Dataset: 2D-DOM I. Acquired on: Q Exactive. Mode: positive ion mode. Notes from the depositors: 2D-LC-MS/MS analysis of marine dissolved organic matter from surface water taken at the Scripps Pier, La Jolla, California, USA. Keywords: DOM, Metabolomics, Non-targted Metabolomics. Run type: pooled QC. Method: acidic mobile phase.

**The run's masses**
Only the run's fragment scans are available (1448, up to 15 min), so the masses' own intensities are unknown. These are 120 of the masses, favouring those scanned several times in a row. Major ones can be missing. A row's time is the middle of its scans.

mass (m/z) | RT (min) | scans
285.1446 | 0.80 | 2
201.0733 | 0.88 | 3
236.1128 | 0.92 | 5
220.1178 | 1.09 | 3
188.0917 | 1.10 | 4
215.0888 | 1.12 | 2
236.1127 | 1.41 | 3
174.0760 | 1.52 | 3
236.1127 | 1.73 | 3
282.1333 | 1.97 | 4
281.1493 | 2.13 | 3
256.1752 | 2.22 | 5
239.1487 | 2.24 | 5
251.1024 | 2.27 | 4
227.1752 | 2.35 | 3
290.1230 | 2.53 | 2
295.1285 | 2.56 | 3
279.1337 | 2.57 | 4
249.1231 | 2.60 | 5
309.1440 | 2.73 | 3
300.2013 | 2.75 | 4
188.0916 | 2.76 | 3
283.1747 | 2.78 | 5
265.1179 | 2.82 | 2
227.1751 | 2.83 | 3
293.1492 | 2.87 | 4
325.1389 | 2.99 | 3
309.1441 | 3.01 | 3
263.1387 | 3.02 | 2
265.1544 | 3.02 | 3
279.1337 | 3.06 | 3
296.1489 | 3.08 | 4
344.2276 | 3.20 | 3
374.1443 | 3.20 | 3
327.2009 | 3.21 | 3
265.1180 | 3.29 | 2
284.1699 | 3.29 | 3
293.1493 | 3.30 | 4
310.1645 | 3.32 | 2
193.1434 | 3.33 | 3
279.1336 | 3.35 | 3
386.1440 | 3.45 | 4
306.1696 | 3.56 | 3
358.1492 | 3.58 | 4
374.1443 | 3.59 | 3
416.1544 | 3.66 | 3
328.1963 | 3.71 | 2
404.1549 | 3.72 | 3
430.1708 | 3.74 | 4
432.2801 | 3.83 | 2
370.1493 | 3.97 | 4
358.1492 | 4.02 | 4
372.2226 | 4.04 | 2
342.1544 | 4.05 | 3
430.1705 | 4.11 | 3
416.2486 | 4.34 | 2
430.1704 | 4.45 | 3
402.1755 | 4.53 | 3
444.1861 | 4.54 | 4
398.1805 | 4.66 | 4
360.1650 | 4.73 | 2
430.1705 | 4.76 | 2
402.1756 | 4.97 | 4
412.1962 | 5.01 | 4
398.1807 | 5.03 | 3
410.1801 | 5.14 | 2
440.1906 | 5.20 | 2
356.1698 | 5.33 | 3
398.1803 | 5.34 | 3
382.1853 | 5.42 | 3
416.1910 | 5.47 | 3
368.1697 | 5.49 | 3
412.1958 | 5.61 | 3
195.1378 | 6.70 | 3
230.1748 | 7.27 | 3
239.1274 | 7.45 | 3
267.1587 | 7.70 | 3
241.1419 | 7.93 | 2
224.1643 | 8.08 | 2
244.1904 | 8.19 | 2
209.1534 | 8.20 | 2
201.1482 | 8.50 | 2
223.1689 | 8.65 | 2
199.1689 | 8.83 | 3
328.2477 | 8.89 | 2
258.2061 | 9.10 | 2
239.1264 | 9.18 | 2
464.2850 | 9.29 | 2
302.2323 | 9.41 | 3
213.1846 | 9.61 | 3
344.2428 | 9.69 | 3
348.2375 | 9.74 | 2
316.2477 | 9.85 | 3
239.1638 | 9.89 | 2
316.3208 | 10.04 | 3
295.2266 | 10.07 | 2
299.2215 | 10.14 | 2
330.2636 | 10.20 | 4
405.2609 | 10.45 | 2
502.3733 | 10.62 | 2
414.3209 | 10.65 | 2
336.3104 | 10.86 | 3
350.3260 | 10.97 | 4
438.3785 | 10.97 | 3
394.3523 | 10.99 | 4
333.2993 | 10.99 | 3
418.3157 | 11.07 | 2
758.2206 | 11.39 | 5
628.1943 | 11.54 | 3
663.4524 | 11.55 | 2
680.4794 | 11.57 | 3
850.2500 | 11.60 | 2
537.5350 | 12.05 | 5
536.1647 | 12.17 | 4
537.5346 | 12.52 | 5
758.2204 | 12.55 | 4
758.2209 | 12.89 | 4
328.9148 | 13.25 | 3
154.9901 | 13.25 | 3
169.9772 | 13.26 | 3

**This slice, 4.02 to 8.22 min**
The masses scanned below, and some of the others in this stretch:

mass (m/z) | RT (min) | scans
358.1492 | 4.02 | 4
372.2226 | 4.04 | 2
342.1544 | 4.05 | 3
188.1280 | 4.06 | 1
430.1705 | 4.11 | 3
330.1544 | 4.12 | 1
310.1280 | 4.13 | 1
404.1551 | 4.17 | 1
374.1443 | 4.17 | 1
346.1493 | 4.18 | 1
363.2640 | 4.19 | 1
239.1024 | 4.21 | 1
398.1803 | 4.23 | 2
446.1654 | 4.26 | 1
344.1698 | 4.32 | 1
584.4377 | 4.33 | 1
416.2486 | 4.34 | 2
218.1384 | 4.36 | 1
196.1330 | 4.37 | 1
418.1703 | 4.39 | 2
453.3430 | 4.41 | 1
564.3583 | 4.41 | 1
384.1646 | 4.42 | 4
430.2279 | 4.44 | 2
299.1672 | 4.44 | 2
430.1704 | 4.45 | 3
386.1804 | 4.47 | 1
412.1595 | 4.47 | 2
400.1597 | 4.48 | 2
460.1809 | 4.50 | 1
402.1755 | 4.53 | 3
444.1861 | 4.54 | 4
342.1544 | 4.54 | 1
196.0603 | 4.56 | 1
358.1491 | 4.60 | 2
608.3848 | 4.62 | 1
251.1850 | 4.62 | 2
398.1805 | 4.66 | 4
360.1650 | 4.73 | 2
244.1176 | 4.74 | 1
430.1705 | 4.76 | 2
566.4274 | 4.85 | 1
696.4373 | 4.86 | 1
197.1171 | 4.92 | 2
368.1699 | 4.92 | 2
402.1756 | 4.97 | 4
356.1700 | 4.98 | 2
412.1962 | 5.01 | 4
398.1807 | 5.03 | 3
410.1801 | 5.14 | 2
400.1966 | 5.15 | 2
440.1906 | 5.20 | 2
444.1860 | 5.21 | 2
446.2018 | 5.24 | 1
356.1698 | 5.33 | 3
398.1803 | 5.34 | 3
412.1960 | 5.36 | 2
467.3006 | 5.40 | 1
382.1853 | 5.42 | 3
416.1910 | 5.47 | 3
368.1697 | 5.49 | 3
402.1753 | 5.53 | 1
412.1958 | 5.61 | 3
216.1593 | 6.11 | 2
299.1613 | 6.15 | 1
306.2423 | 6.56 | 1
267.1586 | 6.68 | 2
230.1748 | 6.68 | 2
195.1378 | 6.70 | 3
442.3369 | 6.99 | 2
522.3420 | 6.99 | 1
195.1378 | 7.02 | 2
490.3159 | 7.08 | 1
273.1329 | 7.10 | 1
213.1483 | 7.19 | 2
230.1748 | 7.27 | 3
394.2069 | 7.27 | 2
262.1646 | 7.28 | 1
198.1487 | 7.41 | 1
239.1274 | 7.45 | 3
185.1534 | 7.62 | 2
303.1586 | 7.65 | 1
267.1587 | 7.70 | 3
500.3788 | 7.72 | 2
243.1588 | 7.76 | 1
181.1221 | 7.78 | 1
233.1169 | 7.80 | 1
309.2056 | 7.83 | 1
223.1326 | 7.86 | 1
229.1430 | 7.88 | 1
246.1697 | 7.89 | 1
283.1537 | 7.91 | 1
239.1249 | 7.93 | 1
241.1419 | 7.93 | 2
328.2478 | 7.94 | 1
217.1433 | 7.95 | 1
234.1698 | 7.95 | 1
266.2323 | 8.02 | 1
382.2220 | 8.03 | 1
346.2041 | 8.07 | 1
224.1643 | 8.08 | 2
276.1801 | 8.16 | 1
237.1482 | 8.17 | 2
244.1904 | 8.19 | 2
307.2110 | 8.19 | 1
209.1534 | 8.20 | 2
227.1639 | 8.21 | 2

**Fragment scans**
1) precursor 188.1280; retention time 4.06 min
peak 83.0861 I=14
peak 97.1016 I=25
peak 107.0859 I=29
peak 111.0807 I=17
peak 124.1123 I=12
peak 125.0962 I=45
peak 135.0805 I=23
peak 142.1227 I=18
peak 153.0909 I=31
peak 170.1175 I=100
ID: Tentatively 9-amino-9-oxononanoic acid, NC(=O)CCCCCCCC(=O)O (C9H17NO3, [M+H]+). Class: Fatty Acyls.
Assigned peaks:
  83.0861 C6H11+
  97.1016 C7H13+
  107.0859 C8H11+
  111.0807 C7H11O+
  124.1123 C8H14N+
  125.0962 C8H13O+
  135.0805 C9H11O+
  142.1227 C8H16NO+
  153.0909 C9H13O2+
  170.1175 C9H16NO2+
Structure candidates for C9H17NO3 [M+H]+, most likely first:
  9-amino-9-oxononanoic acid, NC(=O)CCCCCCCC(=O)O 0.53
  8-amino-7-oxononanoic acid, CC(N)C(=O)CCCCCC(=O)O 0.07
  8-amino-2-methyl-8-oxooctanoic acid, CC(CCCCCC(N)=O)C(=O)O 0.05
  something else 0.35

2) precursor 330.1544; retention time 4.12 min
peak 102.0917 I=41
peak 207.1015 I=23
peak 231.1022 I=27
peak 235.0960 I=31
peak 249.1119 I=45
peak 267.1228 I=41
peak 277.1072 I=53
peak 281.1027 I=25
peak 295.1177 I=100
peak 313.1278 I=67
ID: Ion formula C15H24NO7+; adduct and structure open.
Assigned peaks:
  207.1015 C12H15O3+
  231.1022 C14H15O3+
  235.0960 C13H15O4+
  249.1119 C14H17O4+
  267.1228 C14H19O5+
  277.1072 C15H17O5+
  281.1027 C14H17O6+
  295.1177 C15H19O6+
  313.1278 C15H21O7+

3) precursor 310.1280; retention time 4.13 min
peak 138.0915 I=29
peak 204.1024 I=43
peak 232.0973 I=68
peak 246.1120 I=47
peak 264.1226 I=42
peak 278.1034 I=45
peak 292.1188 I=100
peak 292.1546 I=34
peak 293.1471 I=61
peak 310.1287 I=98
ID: Ion C15H20NO6+, likely [M+H]+ of C15H19NO6; structure open.
Assigned peaks:
  138.0915 C8H12NO+
  204.1024 C12H14NO2+
  232.0973 C13H14NO3+
  246.1120 C14H16NO3+
  264.1226 C14H18NO4+
  278.1034 C14H16NO5+
  292.1188 C15H18NO5+
  310.1287 C15H20NO6+ (precursor)

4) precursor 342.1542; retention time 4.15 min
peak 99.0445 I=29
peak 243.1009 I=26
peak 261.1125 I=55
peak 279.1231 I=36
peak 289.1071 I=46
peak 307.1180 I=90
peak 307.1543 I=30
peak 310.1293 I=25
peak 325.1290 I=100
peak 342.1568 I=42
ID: Ion formula C16H24NO7+; adduct and structure open.
Assigned peaks:
  99.0445 C5H7O2+
  243.1009 C15H15O3+
  261.1125 C15H17O4+
  279.1231 C15H19O5+
  289.1071 C16H17O5+
  307.1180 C16H19O6+
  310.1293 C15H20NO6+
  325.1290 C16H21O7+
  342.1568 C16H24NO7+ (precursor)

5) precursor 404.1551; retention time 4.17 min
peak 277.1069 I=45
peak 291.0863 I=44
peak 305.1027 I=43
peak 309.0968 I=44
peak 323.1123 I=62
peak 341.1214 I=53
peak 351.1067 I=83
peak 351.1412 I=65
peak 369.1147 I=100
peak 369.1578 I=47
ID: Ion C17H26NO10+, likely [M+NH4]+ of C17H22O10; structure open.
Assigned peaks:
  277.1069 C15H17O5+
  291.0863 C15H15O6+
  305.1027 C16H17O6+
  309.0968 C15H17O7+
  323.1123 C16H19O7+
  351.1067 C17H19O8+

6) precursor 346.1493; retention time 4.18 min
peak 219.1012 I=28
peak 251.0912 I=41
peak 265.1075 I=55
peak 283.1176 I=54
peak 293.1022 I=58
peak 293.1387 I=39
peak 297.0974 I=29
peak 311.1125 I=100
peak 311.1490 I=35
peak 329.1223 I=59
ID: Ion C15H24NO8+, likely [M+NH4]+ of C15H20O8; structure open.
Assigned peaks:
  219.1012 C13H15O3+
  251.0912 C13H15O5+
  265.1075 C14H17O5+
  283.1176 C14H19O6+
  293.1022 C15H17O6+
  297.0974 C14H17O7+
  311.1125 C15H19O7+
  329.1223 C15H21O8+

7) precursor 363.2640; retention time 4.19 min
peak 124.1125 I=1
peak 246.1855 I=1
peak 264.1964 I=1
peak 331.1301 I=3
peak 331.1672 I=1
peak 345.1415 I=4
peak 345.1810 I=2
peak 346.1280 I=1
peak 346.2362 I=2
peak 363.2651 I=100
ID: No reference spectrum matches. Formula: undetermined. By mass alone: 124.1125 C8H14N+.

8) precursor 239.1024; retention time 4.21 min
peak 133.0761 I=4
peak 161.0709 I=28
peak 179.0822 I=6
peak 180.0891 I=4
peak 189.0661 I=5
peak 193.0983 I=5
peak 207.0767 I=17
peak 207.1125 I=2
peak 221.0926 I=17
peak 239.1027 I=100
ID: Ion C11H15N2O4+, likely [M+H]+ of C11H14N2O4; structure open.
Assigned peaks:
  133.0761 C8H9N2+
  161.0709 C9H9N2O+
  179.0822 C9H11N2O2+
  180.0891 C9H12N2O2+•
  189.0661 C10H9N2O2+
  193.0983 C10H13N2O2+
  207.0767 C10H11N2O3+
  221.0926 C11H13N2O3+
  239.1027 C11H15N2O4+ (precursor)
Structure candidates for C11H14N2O4 [M+H]+, most likely first:
  3-[5-(3-methoxy-3-oxopropyl)pyrazin-2-yl]propanoic acid, COC(=O)CCc1cnc(CCC(=O)O)cn1 0.17
  something else 0.83

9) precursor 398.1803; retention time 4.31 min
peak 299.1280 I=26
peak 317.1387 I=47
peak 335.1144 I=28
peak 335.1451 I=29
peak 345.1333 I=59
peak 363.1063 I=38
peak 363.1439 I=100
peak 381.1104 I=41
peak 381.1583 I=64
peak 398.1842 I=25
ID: Ion C19H28NO8+, likely [M+NH4]+ of C19H24O8; structure open.
Assigned peaks:
  299.1280 C18H19O4+
  317.1387 C18H21O5+
  335.1144 C17H19O7+
  345.1333 C19H21O6+
  363.1439 C19H23O7+
  398.1842 C19H28NO8+ (precursor)

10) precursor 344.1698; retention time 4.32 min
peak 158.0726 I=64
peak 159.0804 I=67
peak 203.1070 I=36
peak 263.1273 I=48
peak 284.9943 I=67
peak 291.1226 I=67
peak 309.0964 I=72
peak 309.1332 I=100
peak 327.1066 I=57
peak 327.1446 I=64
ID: Ion C16H26NO7+, likely [M+NH4]+ of C16H22O7; structure open.
Assigned peaks:
  158.0726 C11H10O+•
  159.0804 C11H11O+
  203.1070 C13H15O2+
  263.1273 C15H19O4+
  291.1226 C16H19O5+
  309.1332 C16H21O6+
  327.1446 C16H23O7+

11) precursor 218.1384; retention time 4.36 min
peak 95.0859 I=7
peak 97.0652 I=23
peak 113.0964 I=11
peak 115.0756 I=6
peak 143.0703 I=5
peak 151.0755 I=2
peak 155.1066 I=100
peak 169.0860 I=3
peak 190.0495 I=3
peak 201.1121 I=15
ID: Ion formula C10H20NO4+; adduct and structure open.
Assigned peaks:
  95.0859 C7H11+
  97.0652 C6H9O+
  113.0964 C7H13O+
  115.0756 C6H11O2+
  143.0703 C7H11O3+
  155.1066 C9H15O2+
  201.1121 C10H17O4+

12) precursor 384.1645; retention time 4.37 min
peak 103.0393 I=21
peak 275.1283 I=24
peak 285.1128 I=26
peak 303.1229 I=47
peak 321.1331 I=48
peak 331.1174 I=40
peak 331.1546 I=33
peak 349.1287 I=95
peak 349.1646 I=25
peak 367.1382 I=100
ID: Ion formula C18H26NO8+; adduct and structure open.
Assigned peaks:
  103.0393 C4H7O3+
  275.1283 C16H19O4+
  285.1128 C17H17O4+
  303.1229 C17H19O5+
  321.1331 C17H21O6+
  331.1174 C18H19O6+
  349.1287 C18H21O7+
  367.1382 C18H23O8+

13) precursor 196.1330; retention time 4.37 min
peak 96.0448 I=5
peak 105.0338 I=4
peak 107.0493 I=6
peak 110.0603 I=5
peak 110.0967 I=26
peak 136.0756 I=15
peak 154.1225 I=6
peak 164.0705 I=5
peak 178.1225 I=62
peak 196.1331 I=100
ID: Ion formula C11H18NO2+; adduct and structure open.
Assigned peaks:
  96.0448 C5H6NO+
  105.0338 C7H5O+
  107.0493 C7H7O+
  110.0603 C6H8NO+
  110.0967 C7H12N+
  136.0756 C8H10NO+
  154.1225 C9H16NO+
  178.1225 C11H16NO+
  196.1331 C11H18NO2+ (precursor)

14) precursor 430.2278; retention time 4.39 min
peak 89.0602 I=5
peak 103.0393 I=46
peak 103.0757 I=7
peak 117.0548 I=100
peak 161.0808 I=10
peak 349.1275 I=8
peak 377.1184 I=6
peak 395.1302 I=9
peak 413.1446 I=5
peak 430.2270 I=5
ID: Ion C17H36NO11+, likely [M+NH4]+ of C17H32O11; structure open. Class: Carboxylic acids and derivatives.
Assigned peaks:
  89.0602 C4H9O2+
  103.0393 C4H7O3+
  103.0757 C5H11O2+
  117.0548 C5H9O3+
  161.0808 C7H13O4+
  430.2270 C17H36NO11+ (precursor)
Structure candidates for C17H32O11 [M+NH4]+, most likely first:
  COC(=O)COCCOCCOCCOCCOCCOCCOCC(=O)O 0.44
  something else 0.56

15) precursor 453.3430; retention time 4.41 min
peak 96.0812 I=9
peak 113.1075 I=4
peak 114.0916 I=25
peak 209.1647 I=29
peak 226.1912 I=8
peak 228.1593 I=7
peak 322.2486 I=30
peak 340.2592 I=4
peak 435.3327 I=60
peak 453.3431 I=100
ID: Ion formula C24H45N4O4+; adduct and structure open. Class: Lactams.
Assigned peaks:
  96.0812 C6H10N+
  113.1075 C6H13N2+
  114.0916 C6H12NO+
  209.1647 C12H21N2O+
  226.1912 C12H24N3O+
  228.1593 C12H22NO3+
  322.2486 C18H32N3O2+
  340.2592 C18H34N3O3+
  435.3327 C24H43N4O3+
  453.3431 C24H45N4O4+ (precursor)

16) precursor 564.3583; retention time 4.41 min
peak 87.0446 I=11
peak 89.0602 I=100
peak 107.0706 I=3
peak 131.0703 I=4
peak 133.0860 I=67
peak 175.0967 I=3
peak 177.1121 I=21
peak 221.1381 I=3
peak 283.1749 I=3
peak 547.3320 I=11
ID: Neutral formula C24H50O13 ([M+NH4]+); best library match dodecaethylene glycol, SMILES OCCOCCOCCOCCOCCOCCOCCOCCOCCOCCOCCOCCO. (Organic oxygen compounds > Organooxygen compounds).
Assigned peaks:
  87.0446 C4H7O2+
  89.0602 C4H9O2+ (*CCOCCO)
  131.0703 C6H11O3+
  133.0860 C6H13O3+ (*CCOCCOCCO)
  175.0967 C8H15O4+
  177.1121 C8H17O4+ (*CCOCCOCCOCCO)
  221.1381 C10H21O5+ (*CCOCCOCCOCCOCCO)
  547.3320 C24H51O13+

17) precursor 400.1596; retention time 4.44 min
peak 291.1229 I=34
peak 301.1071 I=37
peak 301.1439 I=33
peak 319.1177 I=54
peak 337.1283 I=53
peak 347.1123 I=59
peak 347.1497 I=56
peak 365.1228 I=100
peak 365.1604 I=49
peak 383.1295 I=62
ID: Ion C18H26NO9+, likely [M+NH4]+ of C18H22O9; structure open.
Assigned peaks:
  291.1229 C16H19O5+
  301.1071 C17H17O5+
  319.1177 C17H19O6+
  337.1283 C17H21O7+
  347.1123 C18H19O7+
  365.1228 C18H21O8+

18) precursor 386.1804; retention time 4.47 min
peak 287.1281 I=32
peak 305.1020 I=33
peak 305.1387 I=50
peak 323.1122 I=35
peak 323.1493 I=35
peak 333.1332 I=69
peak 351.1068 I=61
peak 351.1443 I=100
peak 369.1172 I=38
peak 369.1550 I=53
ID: Ion C18H28NO8+, likely [M+NH4]+ of C18H24O8; structure open.
Assigned peaks:
  287.1281 C17H19O4+
  305.1020 C16H17O6+
  305.1387 C17H21O5+
  323.1122 C16H19O7+
  323.1493 C17H23O6+
  333.1332 C18H21O6+
  351.1443 C18H23O7+
  369.1550 C18H25O8+

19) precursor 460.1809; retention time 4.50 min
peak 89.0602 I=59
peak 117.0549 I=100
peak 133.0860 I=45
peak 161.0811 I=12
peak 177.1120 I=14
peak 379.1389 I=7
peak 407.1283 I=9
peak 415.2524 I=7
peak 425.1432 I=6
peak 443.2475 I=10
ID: Ion formula C20H30NO11+; adduct and structure open. Another ion of the same compound would help confirm this.
Assigned peaks:
  89.0602 C4H9O2+
  117.0549 C5H9O3+
  133.0860 C6H13O3+
  161.0811 C7H13O4+
  177.1120 C8H17O4+
  379.1389 C19H23O8+
  425.1432 C20H25O10+

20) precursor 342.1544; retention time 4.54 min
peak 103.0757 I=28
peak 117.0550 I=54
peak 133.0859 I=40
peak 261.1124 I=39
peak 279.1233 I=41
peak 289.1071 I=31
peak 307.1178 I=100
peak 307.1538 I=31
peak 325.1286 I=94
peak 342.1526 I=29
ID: Ion formula C16H24NO7+; adduct and structure open.
Assigned peaks:
  103.0757 C5H11O2+
  117.0550 C5H9O3+
  133.0859 C6H13O3+
  261.1124 C15H17O4+
  279.1233 C15H19O5+
  289.1071 C16H17O5+
  307.1178 C16H19O6+
  325.1286 C16H21O7+
  342.1526 C16H24NO7+ (precursor)

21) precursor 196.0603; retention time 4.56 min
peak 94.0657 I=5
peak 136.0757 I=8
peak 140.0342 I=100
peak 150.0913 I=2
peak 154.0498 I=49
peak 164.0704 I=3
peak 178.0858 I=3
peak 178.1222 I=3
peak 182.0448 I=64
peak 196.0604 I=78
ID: Ion formula C9H10NO4+; adduct and structure open. Class: Pyridines and derivatives.
Assigned peaks:
  94.0657 C6H8N+
  140.0342 C6H6NO3+
  154.0498 C7H8NO3+
  182.0448 C8H8NO4+
  196.0604 C9H10NO4+ (precursor)

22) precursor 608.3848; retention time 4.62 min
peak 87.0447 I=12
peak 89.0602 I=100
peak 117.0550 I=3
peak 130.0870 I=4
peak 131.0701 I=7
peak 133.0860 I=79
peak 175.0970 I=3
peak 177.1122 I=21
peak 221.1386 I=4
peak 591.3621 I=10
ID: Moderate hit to HO-PEG13-OH, OCCOCCOCCOCCOCCOCCOCCOCCOCCOCCOCCOCCOCCO; C26H54O14 as [M+NH4]+. The formula is firmer than the structure.
Assigned peaks:
  87.0447 C4H7O2+
  89.0602 C4H9O2+
  133.0860 C6H13O3+
  177.1122 C8H17O4+
  221.1386 C10H21O5+

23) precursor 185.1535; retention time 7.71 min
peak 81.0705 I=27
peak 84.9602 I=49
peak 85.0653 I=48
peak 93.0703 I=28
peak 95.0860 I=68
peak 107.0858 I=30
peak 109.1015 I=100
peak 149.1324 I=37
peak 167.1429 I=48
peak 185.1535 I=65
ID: Ion C11H21O2+, likely [M+H]+ of C11H20O2; structure open.
Assigned peaks:
  81.0705 C6H9+
  85.0653 C5H9O+
  93.0703 C7H9+
  95.0860 C7H11+
  107.0858 C8H11+
  109.1015 C8H13+
  149.1324 C11H17+
  167.1429 C11H19O+
  185.1535 C11H21O2+ (precursor)

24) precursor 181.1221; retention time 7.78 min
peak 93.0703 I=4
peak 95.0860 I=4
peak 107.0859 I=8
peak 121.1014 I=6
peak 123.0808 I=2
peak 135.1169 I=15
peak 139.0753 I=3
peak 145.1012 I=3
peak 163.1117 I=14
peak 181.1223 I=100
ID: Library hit: Dihydroactinidiolide; C11H16O2; [M+H]+; CC1(C)CCCC2(C)OC(=O)C=C12. (Organoheterocyclic compounds / Benzofurans).
Assigned peaks:
  93.0703 C7H9+
  95.0860 C7H11+
  107.0859 C8H11+
  121.1014 C9H13+
  123.0808 C8H11O+
  135.1169 C10H15+
  139.0753 C8H11O2+
  145.1012 C11H13+
  163.1117 C11H15O+
  181.1223 C11H17O2+ (precursor)

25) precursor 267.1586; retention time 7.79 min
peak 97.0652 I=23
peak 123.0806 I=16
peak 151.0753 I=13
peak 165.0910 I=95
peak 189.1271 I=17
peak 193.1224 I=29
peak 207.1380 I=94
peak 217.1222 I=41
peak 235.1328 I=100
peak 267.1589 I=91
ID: Ion formula C15H23O4+; adduct and structure open.
Assigned peaks:
  97.0652 C6H9O+
  123.0806 C8H11O+
  151.0753 C9H11O2+
  165.0910 C10H13O2+
  189.1271 C13H17O+
  193.1224 C12H17O2+
  207.1380 C13H19O2+
  217.1222 C14H17O2+
  235.1328 C14H19O3+
  267.1589 C15H23O4+ (precursor)

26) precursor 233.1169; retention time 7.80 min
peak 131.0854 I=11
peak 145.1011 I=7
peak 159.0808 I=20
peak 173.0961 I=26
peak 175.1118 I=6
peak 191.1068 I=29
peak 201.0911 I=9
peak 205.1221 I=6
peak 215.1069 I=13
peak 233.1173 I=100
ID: Ion formula C14H17O3+; adduct and structure open.
Assigned peaks:
  131.0854 C10H11+
  145.1011 C11H13+
  159.0808 C11H11O+
  173.0961 C12H13O+
  175.1118 C12H15O+
  191.1068 C12H15O2+
  201.0911 C13H13O2+
  205.1221 C13H17O2+
  215.1069 C14H15O2+
  233.1173 C14H17O3+ (precursor)

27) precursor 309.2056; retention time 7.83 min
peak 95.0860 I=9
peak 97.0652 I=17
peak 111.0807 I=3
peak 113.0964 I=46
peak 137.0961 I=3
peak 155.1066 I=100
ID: Ion formula C18H29O4+; adduct and structure open. Class: Organooxygen compounds.
Assigned peaks:
  95.0860 C7H11+
  97.0652 C6H9O+
  113.0964 C7H13O+
  155.1066 C9H15O2+

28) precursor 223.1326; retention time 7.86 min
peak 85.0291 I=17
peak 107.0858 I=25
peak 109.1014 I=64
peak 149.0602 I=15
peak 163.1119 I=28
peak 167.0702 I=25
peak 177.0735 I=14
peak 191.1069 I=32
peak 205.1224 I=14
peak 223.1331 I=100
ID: Ion formula C13H19O3+; adduct and structure open.
Assigned peaks:
  85.0291 C4H5O2+
  107.0858 C8H11+
  109.1014 C8H13+
  149.0602 C9H9O2+
  163.1119 C11H15O+
  167.0702 C9H11O3+
  191.1069 C12H15O2+
  205.1224 C13H17O2+
  223.1331 C13H19O3+ (precursor)

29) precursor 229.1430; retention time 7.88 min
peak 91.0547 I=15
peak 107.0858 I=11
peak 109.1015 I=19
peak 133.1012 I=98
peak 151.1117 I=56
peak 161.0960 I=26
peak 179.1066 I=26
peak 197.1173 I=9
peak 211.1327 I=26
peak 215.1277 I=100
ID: Ion C12H21O4+, likely [M+H]+ of C12H20O4; structure open.
Assigned peaks:
  91.0547 C7H7+
  107.0858 C8H11+
  109.1015 C8H13+
  133.1012 C10H13+
  151.1117 C10H15O+
  161.0960 C11H13O+
  179.1066 C11H15O2+
  197.1173 C11H17O3+
  211.1327 C12H19O3+
  215.1277 C11H19O4+

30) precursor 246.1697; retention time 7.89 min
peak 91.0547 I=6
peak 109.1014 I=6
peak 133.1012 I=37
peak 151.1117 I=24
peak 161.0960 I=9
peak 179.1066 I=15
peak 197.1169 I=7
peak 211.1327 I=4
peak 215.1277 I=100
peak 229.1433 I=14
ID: Appears at about the same time as scan 29, and the two masses fit one molecule, C12H20O4, as [M+H]+ there and [M+NH4]+ here. That would make the ion C12H24NO4+.
Assigned peaks:
  91.0547 C7H7+
  109.1014 C8H13+
  133.1012 C10H13+
  151.1117 C10H15O+
  161.0960 C11H13O+
  179.1066 C11H15O2+
  197.1169 C11H17O3+
  211.1327 C12H19O3+
  215.1277 C11H19O4+
  229.1433 C12H21O4+

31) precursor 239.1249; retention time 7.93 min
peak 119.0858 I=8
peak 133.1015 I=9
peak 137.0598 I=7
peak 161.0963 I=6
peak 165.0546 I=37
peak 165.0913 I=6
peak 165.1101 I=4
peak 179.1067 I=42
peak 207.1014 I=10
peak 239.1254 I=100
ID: Ion C11H20NaO4+, likely [M+Na]+ of C11H20O4; structure open. Another ion of the same compound would help confirm this.
Assigned peaks:
  119.0858 C9H11+
  133.1015 C10H13+
  137.0598 C8H9O2+
  161.0963 C11H13O+
  165.0913 C10H13O2+
  179.1067 C11H15O2+
  239.1254 C11H20NaO4+ (precursor)

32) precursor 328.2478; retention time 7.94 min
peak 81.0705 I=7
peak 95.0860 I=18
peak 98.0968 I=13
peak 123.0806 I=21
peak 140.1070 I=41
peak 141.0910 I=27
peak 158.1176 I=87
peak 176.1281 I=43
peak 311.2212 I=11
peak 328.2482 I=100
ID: [M+H]+ of C18H33NO4; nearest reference C1CCCCCC(C)OC(=O)CC(O)C(CC(C)C)NC(=O)C1, or a close isomer.
Assigned peaks:
  123.0806 C8H11O+
  140.1070 C8H14NO+
  158.1176 C8H16NO2+
  176.1281 C8H18NO3+
  328.2482 C18H34NO4+ (precursor)

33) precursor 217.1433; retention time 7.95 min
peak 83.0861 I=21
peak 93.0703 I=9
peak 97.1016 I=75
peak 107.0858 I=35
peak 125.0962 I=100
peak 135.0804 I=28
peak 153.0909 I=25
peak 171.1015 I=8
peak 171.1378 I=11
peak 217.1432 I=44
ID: Elutes with scan 31, and the two masses fit one molecule, C11H20O4, as [M+Na]+ there and [M+H]+ here. That would make the ion C11H21O4+.
Assigned peaks:
  83.0861 C6H11+
  93.0703 C7H9+
  97.1016 C7H13+
  107.0858 C8H11+
  125.0962 C8H13O+
  135.0804 C9H11O+
  153.0909 C9H13O2+
  171.1015 C9H15O3+
  171.1378 C10H19O2+
  217.1432 C11H21O4+ (precursor)

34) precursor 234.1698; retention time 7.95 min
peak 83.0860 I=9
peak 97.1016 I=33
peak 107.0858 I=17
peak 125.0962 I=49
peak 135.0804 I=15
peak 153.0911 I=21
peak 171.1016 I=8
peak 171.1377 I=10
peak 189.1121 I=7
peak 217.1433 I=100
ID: Appears at about the same time as scan 31, and together they fit one molecule, C11H20O4, as [M+Na]+ there and [M+NH4]+ here. The ion is then C11H24NO4+.
Assigned peaks:
  83.0860 C6H11+
  97.1016 C7H13+
  107.0858 C8H11+
  125.0962 C8H13O+
  135.0804 C9H11O+
  153.0911 C9H13O2+
  171.1016 C9H15O3+
  171.1377 C10H19O2+
  189.1121 C9H17O4+
  217.1433 C11H21O4+

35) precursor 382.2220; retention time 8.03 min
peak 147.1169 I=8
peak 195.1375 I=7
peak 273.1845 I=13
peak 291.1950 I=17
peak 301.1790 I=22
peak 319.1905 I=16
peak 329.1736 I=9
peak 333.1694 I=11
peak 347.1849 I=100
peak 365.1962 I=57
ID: Ion C20H32NO6+, likely [M+NH4]+ of C20H28O6; structure open.
Assigned peaks:
  147.1169 C11H15+
  195.1375 C12H19O2+
  273.1845 C18H25O2+
  291.1950 C18H27O3+
  301.1790 C19H25O3+
  319.1905 C19H27O4+
  333.1694 C19H25O5+
  347.1849 C20H27O5+
  365.1962 C20H29O6+

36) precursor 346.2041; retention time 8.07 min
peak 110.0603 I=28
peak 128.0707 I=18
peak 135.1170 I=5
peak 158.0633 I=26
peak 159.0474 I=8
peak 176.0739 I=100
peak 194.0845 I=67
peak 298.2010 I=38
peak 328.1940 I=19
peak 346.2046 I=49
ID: Tentative composition C17H32NO4S+.
Assigned peaks:
  110.0603 C6H8NO+
  128.0707 C6H10NO2+
  135.1170 C10H15+
  158.0633 C7H12NOS+
  159.0474 C7H11O2S+
  176.0739 C7H14NO2S+
  194.0845 C7H16NO3S+
  298.2010 C16H28NO4+
  328.1940 C17H30NO3S+
  346.2046 C17H32NO4S+ (precursor)

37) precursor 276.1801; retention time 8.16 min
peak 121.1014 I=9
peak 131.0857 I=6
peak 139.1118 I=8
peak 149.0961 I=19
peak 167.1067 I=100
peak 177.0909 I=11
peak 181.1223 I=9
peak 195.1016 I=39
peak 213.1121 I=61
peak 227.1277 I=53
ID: Ion C13H26NO5+, likely [M+NH4]+ of C13H22O5; structure open.
Assigned peaks:
  121.1014 C9H13+
  131.0857 C10H11+
  139.1118 C9H15O+
  149.0961 C10H13O+
  167.1067 C10H15O2+
  177.0909 C11H13O2+
  181.1223 C11H17O2+
  195.1016 C11H15O3+
  213.1121 C11H17O4+
  227.1277 C12H19O4+
Structure candidates for C13H22O5 [M+NH4]+, most likely first:
  dimethyl 4-oxoundecanedioate, COC(=O)CCCCCCC(=O)CCC(=O)OC 0.43
  dimethyl 6-oxoundecanedioate, COC(=O)CCCCC(=O)CCCCC(=O)OC 0.09
  dimethyl 5-oxoundecanedioate, COC(=O)CCCCCC(=O)CCCC(=O)OC 0.06
  dimethyl 2-(4-oxobutyl)heptanedioate, COC(=O)CCCCC(CCCC=O)C(=O)OC 0.06
  something else 0.36

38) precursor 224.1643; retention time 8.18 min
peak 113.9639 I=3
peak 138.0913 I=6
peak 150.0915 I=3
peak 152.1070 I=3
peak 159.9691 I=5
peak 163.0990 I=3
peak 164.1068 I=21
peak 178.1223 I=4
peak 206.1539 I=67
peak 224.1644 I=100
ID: Ion C13H22NO2+, likely [M+H]+ of C13H21NO2; structure open.
Assigned peaks:
  138.0913 C8H12NO+
  152.1070 C9H14NO+
  164.1068 C10H14NO+
  178.1223 C11H16NO+
  206.1539 C13H20NO+
  224.1644 C13H22NO2+ (precursor)

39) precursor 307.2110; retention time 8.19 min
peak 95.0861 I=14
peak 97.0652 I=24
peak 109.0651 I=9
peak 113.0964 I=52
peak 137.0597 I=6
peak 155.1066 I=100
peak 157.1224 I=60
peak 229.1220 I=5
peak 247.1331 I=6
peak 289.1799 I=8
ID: Ion C15H31O6+, likely [M+H]+ of C15H30O6; structure open.
Assigned peaks:
  95.0861 C7H11+
  97.0652 C6H9O+
  109.0651 C7H9O+
  113.0964 C7H13O+
  137.0597 C8H9O2+
  155.1066 C9H15O2+
  157.1224 C9H17O2+
Structure candidates for C15H30O6 [M+H]+, most likely first:
  2-[2-[2-(2-hydroxyethoxy)ethoxy]ethoxy]ethyl heptanoate, CCCCCCC(=O)OCCOCCOCCOCCO 0.44
  something else 0.56

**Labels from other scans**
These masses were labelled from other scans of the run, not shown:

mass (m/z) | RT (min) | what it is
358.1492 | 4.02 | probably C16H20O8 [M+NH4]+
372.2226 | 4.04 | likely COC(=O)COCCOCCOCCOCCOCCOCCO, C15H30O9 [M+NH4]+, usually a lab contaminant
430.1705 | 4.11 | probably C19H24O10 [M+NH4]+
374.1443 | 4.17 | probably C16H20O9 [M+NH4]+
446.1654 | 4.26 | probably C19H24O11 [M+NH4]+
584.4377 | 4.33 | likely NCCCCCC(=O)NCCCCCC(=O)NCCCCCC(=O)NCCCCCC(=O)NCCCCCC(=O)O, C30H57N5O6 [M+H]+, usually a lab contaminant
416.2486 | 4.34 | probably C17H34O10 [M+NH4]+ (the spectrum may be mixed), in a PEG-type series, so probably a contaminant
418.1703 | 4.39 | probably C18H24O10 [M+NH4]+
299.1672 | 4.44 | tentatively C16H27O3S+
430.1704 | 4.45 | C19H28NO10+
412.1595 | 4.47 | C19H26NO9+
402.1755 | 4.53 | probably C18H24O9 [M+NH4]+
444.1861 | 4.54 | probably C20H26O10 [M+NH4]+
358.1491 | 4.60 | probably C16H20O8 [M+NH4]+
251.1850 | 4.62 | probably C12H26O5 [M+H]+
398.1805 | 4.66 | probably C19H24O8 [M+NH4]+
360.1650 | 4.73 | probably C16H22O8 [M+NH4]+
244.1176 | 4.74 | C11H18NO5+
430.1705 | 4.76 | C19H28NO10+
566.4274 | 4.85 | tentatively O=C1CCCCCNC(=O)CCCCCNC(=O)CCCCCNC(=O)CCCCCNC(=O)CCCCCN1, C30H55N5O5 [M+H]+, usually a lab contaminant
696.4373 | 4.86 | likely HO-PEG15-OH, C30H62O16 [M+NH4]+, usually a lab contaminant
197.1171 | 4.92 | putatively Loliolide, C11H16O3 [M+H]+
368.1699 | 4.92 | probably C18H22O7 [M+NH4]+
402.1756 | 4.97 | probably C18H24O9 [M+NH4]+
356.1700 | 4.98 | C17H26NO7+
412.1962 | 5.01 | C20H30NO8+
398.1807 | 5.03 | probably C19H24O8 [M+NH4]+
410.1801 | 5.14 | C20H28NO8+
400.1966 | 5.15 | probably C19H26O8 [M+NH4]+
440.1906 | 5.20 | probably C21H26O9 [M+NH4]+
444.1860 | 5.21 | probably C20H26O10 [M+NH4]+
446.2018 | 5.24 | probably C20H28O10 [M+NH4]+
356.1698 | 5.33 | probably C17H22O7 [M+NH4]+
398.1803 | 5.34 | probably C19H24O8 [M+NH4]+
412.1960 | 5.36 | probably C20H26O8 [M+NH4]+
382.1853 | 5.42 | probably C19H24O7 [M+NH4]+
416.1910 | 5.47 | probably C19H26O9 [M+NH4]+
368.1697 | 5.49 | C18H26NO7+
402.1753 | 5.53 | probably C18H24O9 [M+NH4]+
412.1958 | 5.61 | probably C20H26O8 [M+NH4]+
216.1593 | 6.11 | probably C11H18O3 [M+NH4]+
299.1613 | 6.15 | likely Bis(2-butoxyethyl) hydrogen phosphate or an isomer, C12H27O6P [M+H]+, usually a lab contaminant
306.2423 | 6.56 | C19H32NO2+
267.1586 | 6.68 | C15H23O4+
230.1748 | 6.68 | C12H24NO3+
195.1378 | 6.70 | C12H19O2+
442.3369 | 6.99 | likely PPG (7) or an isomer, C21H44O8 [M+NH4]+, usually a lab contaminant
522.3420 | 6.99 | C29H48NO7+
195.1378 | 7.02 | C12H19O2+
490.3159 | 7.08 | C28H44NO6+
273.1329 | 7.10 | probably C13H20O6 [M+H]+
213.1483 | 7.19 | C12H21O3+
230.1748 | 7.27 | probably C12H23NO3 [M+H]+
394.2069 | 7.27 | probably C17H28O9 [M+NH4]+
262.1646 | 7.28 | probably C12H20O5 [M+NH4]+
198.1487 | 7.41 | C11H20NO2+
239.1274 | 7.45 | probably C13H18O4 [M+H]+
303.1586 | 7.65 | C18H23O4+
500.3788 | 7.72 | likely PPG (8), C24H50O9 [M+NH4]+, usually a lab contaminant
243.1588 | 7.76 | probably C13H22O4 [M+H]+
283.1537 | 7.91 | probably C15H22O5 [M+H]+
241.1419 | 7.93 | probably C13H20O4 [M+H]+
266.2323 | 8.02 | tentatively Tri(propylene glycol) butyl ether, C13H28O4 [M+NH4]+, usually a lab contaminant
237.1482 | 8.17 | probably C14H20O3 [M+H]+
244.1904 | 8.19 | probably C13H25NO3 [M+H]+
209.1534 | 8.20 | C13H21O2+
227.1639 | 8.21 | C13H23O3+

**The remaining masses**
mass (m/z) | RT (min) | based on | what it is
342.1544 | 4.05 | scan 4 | C16H24NO7+
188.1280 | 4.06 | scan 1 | tentatively 9-amino-9-oxononanoic acid, C9H17NO3 [M+H]+
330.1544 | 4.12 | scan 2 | C15H24NO7+
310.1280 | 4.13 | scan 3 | probably C15H19NO6 [M+H]+
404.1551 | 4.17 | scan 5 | probably C17H22O10 [M+NH4]+
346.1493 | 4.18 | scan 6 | probably C15H20O8 [M+NH4]+
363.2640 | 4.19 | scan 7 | no label
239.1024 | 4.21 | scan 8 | probably C11H14N2O4 [M+H]+
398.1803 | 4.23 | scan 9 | probably C19H24O8 [M+NH4]+
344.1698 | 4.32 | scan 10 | probably C16H22O7 [M+NH4]+
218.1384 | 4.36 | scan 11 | C10H20NO4+
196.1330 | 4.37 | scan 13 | C11H18NO2+
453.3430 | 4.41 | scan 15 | C24H45N4O4+
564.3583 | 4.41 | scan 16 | putatively dodecaethylene glycol, C24H50O13 [M+NH4]+, usually a lab contaminant
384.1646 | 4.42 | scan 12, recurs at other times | C18H26NO8+ (perhaps background, or a peak's tail)
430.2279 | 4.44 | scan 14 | probably C17H32O11 [M+NH4]+
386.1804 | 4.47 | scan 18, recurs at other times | probably C18H24O8 [M+NH4]+ (perhaps background, or a peak's tail)
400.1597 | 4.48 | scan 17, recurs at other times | probably C18H22O9 [M+NH4]+ (perhaps background, or a peak's tail)
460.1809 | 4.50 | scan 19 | probably C20H30NO11+
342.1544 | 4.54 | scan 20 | C16H24NO7+
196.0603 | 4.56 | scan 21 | C9H10NO4+
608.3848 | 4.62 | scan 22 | tentatively HO-PEG13-OH or an isomer, C26H54O14 [M+NH4]+, usually a lab contaminant
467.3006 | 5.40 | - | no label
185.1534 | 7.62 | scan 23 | probably C11H20O2 [M+H]+
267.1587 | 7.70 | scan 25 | C15H23O4+
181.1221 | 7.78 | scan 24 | putatively Dihydroactinidiolide, C11H16O2 [M+H]+
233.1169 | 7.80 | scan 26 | C14H17O3+
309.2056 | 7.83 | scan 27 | C18H29O4+
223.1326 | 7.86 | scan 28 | C13H19O3+
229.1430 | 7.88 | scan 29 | probably C12H20O4 [M+H]+
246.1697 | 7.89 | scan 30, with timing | probably [M+NH4]+ of the molecule that gives 229.1430 (C12H20O4)
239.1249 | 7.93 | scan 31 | probably C11H20O4 [M+Na]+
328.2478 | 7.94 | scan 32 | tentatively CC(C)CC1NC(=O)CCCCCCCC(C)OC(=O)CC1O or an isomer, C18H33NO4 [M+H]+
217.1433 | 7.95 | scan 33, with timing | probably [M+H]+ of the molecule that gives 239.1249 (C11H20O4)
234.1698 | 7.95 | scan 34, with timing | probably [M+NH4]+ of the molecule that gives 239.1249 (C11H20O4)
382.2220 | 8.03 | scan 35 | probably C20H28O6 [M+NH4]+
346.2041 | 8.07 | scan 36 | tentatively C17H32NO4S+
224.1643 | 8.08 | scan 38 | probably C13H21NO2 [M+H]+
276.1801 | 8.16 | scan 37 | probably C13H22O5 [M+NH4]+
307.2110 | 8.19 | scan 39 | probably C15H30O6 [M+H]+

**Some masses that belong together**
- At 7.88 min, 2 masses probably come from one molecule, C12H20O4: 229.1430 [M+H]+ and 246.1697 [M+NH4]+.
- At 7.93 min, 3 masses probably come from one molecule, C11H20O4: 239.1249 [M+Na]+, 217.1433 [M+H]+ and 234.1698 [M+NH4]+.